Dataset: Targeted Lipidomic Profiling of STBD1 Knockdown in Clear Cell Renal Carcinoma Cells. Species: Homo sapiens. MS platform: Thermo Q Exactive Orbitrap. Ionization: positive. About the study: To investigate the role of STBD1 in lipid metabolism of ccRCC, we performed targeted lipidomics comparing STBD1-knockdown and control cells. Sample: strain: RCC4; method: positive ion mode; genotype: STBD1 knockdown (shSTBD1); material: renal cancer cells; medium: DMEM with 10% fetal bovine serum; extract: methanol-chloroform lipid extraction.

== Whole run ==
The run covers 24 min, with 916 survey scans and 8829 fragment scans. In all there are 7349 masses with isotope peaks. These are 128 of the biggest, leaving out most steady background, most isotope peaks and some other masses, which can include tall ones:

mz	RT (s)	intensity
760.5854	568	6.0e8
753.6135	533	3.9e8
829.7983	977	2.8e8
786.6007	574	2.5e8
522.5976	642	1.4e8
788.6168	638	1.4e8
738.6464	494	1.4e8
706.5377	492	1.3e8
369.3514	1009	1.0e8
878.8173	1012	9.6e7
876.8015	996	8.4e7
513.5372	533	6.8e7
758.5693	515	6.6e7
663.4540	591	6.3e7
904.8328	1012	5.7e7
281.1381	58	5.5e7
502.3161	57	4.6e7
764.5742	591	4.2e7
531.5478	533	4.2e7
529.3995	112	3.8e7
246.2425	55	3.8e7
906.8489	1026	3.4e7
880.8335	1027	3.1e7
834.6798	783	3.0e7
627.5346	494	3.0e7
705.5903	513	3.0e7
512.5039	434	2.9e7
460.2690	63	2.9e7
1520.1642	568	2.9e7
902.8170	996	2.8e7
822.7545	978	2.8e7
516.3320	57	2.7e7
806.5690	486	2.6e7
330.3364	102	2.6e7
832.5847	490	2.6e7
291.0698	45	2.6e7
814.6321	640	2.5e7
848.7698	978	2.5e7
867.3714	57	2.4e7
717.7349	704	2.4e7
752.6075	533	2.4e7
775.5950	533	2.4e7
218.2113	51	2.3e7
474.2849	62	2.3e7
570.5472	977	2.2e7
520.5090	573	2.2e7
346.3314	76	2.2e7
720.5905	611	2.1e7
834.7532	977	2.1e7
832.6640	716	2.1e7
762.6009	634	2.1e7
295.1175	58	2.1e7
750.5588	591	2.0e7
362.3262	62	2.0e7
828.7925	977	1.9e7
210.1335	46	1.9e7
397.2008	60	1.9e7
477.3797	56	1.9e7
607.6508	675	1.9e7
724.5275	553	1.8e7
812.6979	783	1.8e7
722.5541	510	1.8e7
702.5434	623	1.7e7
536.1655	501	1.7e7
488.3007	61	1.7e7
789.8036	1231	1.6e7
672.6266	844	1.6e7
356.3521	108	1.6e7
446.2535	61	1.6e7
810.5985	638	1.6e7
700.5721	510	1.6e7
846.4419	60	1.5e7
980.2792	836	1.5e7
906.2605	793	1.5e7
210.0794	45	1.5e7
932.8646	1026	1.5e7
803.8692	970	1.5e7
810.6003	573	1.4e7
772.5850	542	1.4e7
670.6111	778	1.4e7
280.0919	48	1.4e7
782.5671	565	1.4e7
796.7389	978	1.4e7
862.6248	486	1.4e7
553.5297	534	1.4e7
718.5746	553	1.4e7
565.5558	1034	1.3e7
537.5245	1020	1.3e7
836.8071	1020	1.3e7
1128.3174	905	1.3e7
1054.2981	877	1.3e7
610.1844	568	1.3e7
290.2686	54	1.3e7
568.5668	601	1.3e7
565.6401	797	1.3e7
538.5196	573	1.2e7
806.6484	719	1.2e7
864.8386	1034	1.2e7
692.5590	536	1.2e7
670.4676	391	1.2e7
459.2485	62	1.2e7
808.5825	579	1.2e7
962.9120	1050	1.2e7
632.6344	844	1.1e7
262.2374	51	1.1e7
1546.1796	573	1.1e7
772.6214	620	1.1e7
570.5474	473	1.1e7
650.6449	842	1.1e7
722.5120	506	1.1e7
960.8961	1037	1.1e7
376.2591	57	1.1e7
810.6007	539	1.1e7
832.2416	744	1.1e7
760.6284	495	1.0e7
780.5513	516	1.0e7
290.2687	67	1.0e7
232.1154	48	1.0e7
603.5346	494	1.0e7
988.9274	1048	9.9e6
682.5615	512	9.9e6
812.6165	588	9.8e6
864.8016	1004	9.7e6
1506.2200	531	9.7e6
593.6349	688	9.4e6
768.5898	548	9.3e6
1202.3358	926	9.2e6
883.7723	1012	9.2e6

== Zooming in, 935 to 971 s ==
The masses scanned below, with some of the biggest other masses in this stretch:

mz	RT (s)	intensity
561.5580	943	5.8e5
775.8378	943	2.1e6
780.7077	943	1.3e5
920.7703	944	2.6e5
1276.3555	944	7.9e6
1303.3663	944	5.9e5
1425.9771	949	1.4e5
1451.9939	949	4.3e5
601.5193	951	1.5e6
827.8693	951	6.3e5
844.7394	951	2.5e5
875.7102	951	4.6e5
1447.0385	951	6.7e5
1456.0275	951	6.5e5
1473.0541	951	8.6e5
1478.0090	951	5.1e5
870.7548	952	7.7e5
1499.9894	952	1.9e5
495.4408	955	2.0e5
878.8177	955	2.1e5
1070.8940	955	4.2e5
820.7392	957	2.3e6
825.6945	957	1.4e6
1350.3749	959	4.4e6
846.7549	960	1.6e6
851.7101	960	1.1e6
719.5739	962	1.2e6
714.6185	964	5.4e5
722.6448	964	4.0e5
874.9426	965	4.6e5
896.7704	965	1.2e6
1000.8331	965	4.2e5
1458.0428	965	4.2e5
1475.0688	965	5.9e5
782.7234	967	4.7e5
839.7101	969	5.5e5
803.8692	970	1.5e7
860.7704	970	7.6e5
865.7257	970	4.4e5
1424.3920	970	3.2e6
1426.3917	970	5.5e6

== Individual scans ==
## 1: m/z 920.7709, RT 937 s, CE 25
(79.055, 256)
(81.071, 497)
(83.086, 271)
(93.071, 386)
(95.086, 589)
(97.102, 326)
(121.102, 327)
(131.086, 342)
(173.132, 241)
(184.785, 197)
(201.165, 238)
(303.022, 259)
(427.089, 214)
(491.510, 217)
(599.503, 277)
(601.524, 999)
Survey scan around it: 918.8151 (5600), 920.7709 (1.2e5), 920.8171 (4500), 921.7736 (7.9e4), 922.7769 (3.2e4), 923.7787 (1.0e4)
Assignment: The ion is C59H102NO6+.
Annotated peaks:
79.055 = C6H7+
81.071 = C6H9+
83.086 = C6H11+
93.071 = C7H9+
95.086 = C7H11+
97.102 = C7H13+
121.102 = C9H13+
131.086 = C10H11+
173.132 = C13H17+
201.165 = C15H21+
601.524 = C42H67NO+•

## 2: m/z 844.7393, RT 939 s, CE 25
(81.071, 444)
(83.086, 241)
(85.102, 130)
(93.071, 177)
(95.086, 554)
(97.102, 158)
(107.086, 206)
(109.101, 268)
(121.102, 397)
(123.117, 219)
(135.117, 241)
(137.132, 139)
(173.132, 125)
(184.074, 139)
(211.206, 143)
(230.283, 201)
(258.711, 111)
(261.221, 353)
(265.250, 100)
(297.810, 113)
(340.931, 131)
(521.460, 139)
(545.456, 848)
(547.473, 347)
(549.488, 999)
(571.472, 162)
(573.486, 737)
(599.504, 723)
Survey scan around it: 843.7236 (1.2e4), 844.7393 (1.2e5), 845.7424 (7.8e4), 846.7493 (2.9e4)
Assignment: Level 3: TG 50:4 | C53H94O6 | [M+NH4]+.
Annotated peaks:
81.071 = C6H9+
83.086 = C6H11+
85.102 = C6H13+
93.071 = C7H9+
95.086 = C7H11+
97.102 = C7H13+
107.086 = C8H11+
109.101 = C8H13+
121.102 = C9H13+
123.117 = C9H15+
135.117 = C10H15+
173.132 = C13H17+
211.206 = C14H27O+
521.460 = C33H61O4+

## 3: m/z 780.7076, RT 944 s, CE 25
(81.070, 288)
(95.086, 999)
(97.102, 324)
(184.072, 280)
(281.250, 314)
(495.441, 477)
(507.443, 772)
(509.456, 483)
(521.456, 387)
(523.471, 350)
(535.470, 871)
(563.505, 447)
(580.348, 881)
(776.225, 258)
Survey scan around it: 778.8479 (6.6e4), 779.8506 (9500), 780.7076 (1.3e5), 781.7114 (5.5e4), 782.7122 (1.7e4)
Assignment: triacylglycerol; TG 45:1; C48H90O6; [M+NH4]+.
Annotated peaks:
81.070 = C6H9+
95.086 = C7H11+
97.102 = C7H13+
281.250 = C18H33O2+
507.443 = C32H59O4+
563.505 = C36H67O4+

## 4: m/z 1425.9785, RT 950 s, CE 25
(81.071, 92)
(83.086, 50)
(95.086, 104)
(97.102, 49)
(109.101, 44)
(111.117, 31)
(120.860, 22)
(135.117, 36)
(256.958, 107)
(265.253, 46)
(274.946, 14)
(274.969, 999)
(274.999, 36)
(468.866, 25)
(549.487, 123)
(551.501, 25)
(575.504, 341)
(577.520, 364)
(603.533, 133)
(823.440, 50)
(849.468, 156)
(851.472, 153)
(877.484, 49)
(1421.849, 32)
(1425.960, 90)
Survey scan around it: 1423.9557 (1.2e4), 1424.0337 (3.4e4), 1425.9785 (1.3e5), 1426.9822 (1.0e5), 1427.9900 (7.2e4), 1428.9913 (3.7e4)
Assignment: A weak lead: CL 68:3, C77H144O17P2, [M+Na]+. Much of the strong signal is not assigned to this ion.

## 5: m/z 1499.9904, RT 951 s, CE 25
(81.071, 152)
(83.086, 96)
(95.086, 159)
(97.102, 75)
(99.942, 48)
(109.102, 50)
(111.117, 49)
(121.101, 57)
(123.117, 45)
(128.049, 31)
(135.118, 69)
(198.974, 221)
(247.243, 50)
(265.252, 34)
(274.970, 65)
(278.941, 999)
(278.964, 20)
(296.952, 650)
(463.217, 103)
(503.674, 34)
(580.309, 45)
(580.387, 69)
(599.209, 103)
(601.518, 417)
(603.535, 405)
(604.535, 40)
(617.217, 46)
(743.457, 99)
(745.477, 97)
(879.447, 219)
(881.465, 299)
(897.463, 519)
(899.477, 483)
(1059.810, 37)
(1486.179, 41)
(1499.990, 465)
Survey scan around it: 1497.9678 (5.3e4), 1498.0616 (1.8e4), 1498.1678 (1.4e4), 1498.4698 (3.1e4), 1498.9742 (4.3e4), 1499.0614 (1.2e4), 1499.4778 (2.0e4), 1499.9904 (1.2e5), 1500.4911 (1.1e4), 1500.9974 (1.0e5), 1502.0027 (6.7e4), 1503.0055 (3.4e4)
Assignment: By mass alone: 135.118 C10H15+, 97.102 C7H13+, 95.086 C7H11+, 83.086 C6H11+, 81.071 C6H9+.

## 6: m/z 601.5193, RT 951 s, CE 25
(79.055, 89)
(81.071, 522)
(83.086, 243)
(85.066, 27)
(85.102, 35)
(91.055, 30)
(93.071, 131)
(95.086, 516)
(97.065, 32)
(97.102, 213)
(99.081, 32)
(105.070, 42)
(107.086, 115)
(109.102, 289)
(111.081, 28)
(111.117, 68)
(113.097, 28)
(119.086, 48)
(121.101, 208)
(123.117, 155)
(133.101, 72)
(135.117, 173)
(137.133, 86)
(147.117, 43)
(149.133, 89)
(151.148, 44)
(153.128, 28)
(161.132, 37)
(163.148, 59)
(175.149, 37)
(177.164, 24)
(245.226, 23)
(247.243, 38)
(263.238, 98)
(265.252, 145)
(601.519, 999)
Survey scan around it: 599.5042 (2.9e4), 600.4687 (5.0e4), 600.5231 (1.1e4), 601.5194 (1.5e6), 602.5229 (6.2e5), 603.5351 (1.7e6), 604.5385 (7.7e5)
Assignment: The ion is C39H69O4+.
Annotated peaks:
79.055 = C6H7+
81.071 = C6H9+
83.086 = C6H11+
85.066 = C5H9O+
85.102 = C6H13+
91.055 = C7H7+
93.071 = C7H9+
95.086 = C7H11+
97.065 = C6H9O+
97.102 = C7H13+
99.081 = C6H11O+
105.070 = C8H9+
107.086 = C8H11+
109.102 = C8H13+
111.081 = C7H11O+
111.117 = C8H15+
113.097 = C7H13O+
119.086 = C9H11+
121.101 = C9H13+
123.117 = C9H15+
133.101 = C10H13+
135.117 = C10H15+
137.133 = C10H17+
147.117 = C11H15+
149.133 = C11H17+
151.148 = C11H19+
153.128 = C10H17O+
161.132 = C12H17+
163.148 = C12H19+
175.149 = C13H19+
177.164 = C13H21+
247.243 = C18H31+
263.238 = C18H31O+
601.519 = precursor

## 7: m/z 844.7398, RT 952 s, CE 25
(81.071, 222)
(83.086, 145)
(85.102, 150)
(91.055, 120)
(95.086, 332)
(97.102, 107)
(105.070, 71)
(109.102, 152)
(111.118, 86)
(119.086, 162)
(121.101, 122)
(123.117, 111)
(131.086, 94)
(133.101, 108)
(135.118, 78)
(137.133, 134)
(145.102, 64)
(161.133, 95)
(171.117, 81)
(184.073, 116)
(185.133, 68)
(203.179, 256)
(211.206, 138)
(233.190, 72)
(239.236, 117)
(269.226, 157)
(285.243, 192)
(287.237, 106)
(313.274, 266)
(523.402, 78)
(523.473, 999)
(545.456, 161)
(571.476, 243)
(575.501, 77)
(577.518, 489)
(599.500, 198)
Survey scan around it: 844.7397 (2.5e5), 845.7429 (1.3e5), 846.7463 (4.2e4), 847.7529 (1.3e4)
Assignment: Ion C53H98NO6+, likely [M+NH4]+ of C53H94O6; structure open.
Annotated peaks:
81.071 = C6H9+
83.086 = C6H11+
85.102 = C6H13+
91.055 = C7H7+
95.086 = C7H11+
97.102 = C7H13+
105.070 = C8H9+
109.102 = C8H13+
111.118 = C8H15+
119.086 = C9H11+
121.101 = C9H13+
123.117 = C9H15+
131.086 = C10H11+
133.101 = C10H13+
135.118 = C10H15+
137.133 = C10H17+
145.102 = C11H13+
161.133 = C12H17+
171.117 = C13H15+
185.133 = C14H17+
211.206 = C14H27O+
285.243 = C17H33O3+
523.402 = C31H55O6+
523.473 = C33H63O4+
571.476 = C37H63O4+

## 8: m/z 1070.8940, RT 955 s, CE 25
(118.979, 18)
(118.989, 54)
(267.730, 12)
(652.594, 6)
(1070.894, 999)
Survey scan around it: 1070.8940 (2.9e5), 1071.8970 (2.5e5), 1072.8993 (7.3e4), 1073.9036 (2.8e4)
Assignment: Tentative composition C64H121NNaO9+. Another ion of the same compound would help confirm this.

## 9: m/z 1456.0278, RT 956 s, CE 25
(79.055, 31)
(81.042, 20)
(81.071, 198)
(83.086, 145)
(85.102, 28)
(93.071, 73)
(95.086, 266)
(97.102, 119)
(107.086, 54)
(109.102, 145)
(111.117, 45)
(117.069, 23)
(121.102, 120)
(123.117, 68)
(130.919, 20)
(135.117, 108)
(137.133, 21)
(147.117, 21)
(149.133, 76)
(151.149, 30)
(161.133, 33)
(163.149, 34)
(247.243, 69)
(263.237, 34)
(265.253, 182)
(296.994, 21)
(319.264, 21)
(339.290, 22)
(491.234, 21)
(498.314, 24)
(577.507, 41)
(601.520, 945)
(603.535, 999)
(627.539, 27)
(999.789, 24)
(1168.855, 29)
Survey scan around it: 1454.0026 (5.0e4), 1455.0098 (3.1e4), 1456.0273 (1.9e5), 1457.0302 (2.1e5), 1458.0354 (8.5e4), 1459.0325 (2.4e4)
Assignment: The ion is C81H149O17P2+. Much of the strong signal is not assigned to this ion.

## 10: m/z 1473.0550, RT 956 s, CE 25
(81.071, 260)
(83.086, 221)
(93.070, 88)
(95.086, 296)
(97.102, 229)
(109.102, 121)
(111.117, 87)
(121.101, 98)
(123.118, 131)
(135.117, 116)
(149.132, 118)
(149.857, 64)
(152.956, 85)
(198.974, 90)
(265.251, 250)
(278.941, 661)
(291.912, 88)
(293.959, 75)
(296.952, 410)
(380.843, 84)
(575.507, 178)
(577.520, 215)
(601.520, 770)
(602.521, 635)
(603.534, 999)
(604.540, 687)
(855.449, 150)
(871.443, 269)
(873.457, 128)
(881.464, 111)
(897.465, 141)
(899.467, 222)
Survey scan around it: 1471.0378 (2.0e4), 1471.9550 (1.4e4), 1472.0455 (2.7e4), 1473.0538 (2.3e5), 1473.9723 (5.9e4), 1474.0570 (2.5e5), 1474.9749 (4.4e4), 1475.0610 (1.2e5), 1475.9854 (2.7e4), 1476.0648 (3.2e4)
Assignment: Appears at about the same time as scan 9, and together they fit one molecule, C81H148O17P2, as [M+H]+ there and [M+NH4]+ here. So this ion is probably C81H152NO17P2+.

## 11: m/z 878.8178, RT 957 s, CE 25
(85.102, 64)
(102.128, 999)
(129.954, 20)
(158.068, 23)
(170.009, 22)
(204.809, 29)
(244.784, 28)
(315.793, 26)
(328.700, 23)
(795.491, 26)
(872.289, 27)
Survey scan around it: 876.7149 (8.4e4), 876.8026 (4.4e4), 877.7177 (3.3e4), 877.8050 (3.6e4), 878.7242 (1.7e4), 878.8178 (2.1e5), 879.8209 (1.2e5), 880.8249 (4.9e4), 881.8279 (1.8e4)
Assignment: The ion is C55H108NO6+.
Annotated peaks:
85.102 = C6H13+

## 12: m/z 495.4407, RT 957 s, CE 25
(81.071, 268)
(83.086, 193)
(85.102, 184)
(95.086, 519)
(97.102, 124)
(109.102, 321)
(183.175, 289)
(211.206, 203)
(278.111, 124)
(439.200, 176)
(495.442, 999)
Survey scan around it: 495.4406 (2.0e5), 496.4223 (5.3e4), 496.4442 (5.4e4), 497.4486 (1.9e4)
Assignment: Tentative composition C31H59O4+.
Annotated peaks:
81.071 = C6H9+
83.086 = C6H11+
85.102 = C6H13+
95.086 = C7H11+
97.102 = C7H13+
109.102 = C8H13+
183.175 = C12H23O+
495.442 = precursor

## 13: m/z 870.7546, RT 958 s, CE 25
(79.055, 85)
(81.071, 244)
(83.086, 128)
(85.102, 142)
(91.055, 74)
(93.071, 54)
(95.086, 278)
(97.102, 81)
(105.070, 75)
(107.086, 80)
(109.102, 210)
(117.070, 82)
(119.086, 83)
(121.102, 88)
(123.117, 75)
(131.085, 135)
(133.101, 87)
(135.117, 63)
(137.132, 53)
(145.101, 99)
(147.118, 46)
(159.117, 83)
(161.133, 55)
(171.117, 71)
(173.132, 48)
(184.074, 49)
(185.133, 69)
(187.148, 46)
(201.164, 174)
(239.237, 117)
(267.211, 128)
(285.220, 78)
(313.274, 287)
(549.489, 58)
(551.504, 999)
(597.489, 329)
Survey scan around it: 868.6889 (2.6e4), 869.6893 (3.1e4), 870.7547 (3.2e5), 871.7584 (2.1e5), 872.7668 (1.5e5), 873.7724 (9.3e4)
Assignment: Lipid: TG 52:5 (C55H96O6, [M+NH4]+).
Annotated peaks:
79.055 = C6H7+
81.071 = C6H9+
83.086 = C6H11+
85.102 = C6H13+
91.055 = C7H7+
93.071 = C7H9+
95.086 = C7H11+
97.102 = C7H13+
105.070 = C8H9+
107.086 = C8H11+
109.102 = C8H13+
117.070 = C9H9+
119.086 = C9H11+
121.102 = C9H13+
123.117 = C9H15+
131.085 = C10H11+
133.101 = C10H13+
135.117 = C10H15+
137.132 = C10H17+
145.101 = C11H13+
147.118 = C11H15+
159.117 = C12H15+
161.133 = C12H17+
171.117 = C13H15+
173.132 = C13H17+
185.133 = C14H17+
201.164 = C15H21+

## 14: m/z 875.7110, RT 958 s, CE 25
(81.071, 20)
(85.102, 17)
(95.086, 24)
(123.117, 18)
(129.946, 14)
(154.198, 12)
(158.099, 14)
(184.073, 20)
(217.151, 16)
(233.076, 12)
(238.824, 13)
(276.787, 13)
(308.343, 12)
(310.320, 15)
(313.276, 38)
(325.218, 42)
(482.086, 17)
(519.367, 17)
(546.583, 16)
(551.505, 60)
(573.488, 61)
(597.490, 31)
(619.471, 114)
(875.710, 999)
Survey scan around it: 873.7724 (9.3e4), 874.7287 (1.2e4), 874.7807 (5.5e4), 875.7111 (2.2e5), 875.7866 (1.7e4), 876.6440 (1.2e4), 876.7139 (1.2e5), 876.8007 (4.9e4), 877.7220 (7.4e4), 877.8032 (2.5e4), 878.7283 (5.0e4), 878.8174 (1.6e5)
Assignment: Elutes with scan 13, and together they fit one molecule, C55H96O6, as [M+NH4]+ there and [M+Na]+ here. That would make the ion C55H96NaO6+.
Annotated peaks:
81.071 = C6H9+
85.102 = C6H13+
95.086 = C7H11+
123.117 = C9H15+
313.276 = C19H37O3+
325.218 = C22H29O2+
519.367 = C29H52NaO6+
573.488 = C35H66NaO4+
597.490 = C39H65O4+
619.471 = C39H64NaO4+
875.710 = precursor

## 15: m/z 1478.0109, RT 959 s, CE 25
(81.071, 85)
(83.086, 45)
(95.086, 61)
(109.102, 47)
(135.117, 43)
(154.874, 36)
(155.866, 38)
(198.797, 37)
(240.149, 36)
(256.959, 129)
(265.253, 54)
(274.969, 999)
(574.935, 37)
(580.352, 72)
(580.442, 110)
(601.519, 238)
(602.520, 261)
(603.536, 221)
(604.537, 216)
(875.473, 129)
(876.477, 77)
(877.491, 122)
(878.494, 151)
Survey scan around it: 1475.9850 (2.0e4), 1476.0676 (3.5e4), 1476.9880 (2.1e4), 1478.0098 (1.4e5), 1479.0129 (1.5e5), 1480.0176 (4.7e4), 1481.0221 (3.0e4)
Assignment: Appears at about the same time as scan 9, and together they fit one molecule, C81H148O17P2, as [M+H]+ there and [M+Na]+ here. The ion is then C81H148NaO17P2+.

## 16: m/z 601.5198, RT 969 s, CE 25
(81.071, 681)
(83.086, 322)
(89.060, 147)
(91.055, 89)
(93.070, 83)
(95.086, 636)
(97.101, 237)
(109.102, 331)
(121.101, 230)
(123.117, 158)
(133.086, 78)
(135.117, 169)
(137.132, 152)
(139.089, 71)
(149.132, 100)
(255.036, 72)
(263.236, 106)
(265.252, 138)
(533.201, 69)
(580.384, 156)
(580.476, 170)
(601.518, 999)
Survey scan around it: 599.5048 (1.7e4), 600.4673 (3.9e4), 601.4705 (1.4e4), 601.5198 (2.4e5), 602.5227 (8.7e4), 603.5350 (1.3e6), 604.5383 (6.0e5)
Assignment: By mass alone: 123.117 C9H15+, 109.102 C8H13+, 97.101 C7H13+, 95.086 C7H11+, 93.070 C7H9+, 91.055 C7H7+, 89.060 C4H9O2+, 83.086 C6H11+, 81.071 C6H9+.

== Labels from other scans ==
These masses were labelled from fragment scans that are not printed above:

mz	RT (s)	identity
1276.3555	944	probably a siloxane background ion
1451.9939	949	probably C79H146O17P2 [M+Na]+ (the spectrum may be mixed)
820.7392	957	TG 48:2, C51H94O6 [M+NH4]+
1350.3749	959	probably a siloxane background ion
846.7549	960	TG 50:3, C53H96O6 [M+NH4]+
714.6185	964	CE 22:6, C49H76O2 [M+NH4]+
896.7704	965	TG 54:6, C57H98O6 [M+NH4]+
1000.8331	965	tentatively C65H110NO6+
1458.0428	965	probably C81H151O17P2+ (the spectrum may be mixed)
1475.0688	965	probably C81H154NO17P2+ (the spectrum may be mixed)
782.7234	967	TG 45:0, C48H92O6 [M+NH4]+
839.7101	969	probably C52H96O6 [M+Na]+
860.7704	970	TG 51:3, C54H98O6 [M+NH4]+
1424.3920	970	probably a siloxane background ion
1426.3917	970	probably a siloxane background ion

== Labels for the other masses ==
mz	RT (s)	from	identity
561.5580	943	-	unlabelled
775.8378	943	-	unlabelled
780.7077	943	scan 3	TG 45:1, C48H90O6 [M+NH4]+
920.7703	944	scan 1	C59H102NO6+
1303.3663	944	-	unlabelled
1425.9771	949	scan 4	tentatively CL 68:3, C77H144O17P2 [M+Na]+ (the spectrum may be mixed)
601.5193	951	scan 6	C39H69O4+
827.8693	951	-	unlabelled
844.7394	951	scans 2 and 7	TG 50:4, C53H94O6 [M+NH4]+
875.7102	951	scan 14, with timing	probably [M+Na]+ of the molecule that gives 870.7548 (TG 52:5)
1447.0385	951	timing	probably [M+NH4]+ of the molecule that gives 1451.9939 (C79H146O17P2)
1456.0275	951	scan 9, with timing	probably [M+H]+ of the molecule that gives 1473.0541 (C81H148O17P2)
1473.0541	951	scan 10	probably C81H152NO17P2+ (the spectrum may be mixed), which with 1456.0275, 1478.0090 and 1499.9894 fits [M+NH4]+ of C81H148O17P2
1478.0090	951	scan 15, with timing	probably [M+Na]+ of the molecule that gives 1473.0541 (C81H148O17P2)
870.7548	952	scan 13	TG 52:5, C55H96O6 [M+NH4]+
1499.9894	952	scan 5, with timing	probably [M+2Na-H]+ of the molecule that gives 1473.0541 (C81H148O17P2)
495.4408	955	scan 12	tentatively C31H59O4+
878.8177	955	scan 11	C55H108NO6+
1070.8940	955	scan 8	tentatively C64H121NNaO9+
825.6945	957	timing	probably [M+Na]+ of the molecule that gives 820.7392 (TG 48:2)
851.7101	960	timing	probably [M+Na]+ of the molecule that gives 846.7549 (TG 50:3)
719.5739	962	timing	probably [M+Na]+ of the molecule that gives 714.6185 (CE 22:6)
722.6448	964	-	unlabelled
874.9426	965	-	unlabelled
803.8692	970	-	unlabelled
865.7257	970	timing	probably [M+Na]+ of the molecule that gives 860.7704 (TG 51:3)

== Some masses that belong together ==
- At 949 s, 2 masses probably come from one molecule, C79H146O17P2: 1451.9939 [M+Na]+ and 1447.0385 [M+NH4]+.
- At 951 s, 4 masses probably come from one molecule, C81H148O17P2: 1473.0541 [M+NH4]+, 1456.0275 [M+H]+, 1478.0090 [M+Na]+ and 1499.9894 [M+2Na-H]+.
- At 952 s, 2 masses probably come from one molecule, TG 52:5 (C55H96O6): 870.7548 [M+NH4]+ and 875.7102 [M+Na]+.
- At 957 s, 2 masses probably come from one molecule, TG 48:2 (C51H94O6): 820.7392 [M+NH4]+ and 825.6945 [M+Na]+.
- At 960 s, 2 masses probably come from one molecule, TG 50:3 (C53H96O6): 846.7549 [M+NH4]+ and 851.7101 [M+Na]+.
- At 964 s, 2 masses probably come from one molecule, CE 22:6 (C49H76O2): 714.6185 [M+NH4]+ and 719.5739 [M+Na]+.
- At 970 s, 2 masses probably come from one molecule, TG 51:3 (C54H98O6): 860.7704 [M+NH4]+ and 865.7257 [M+Na]+.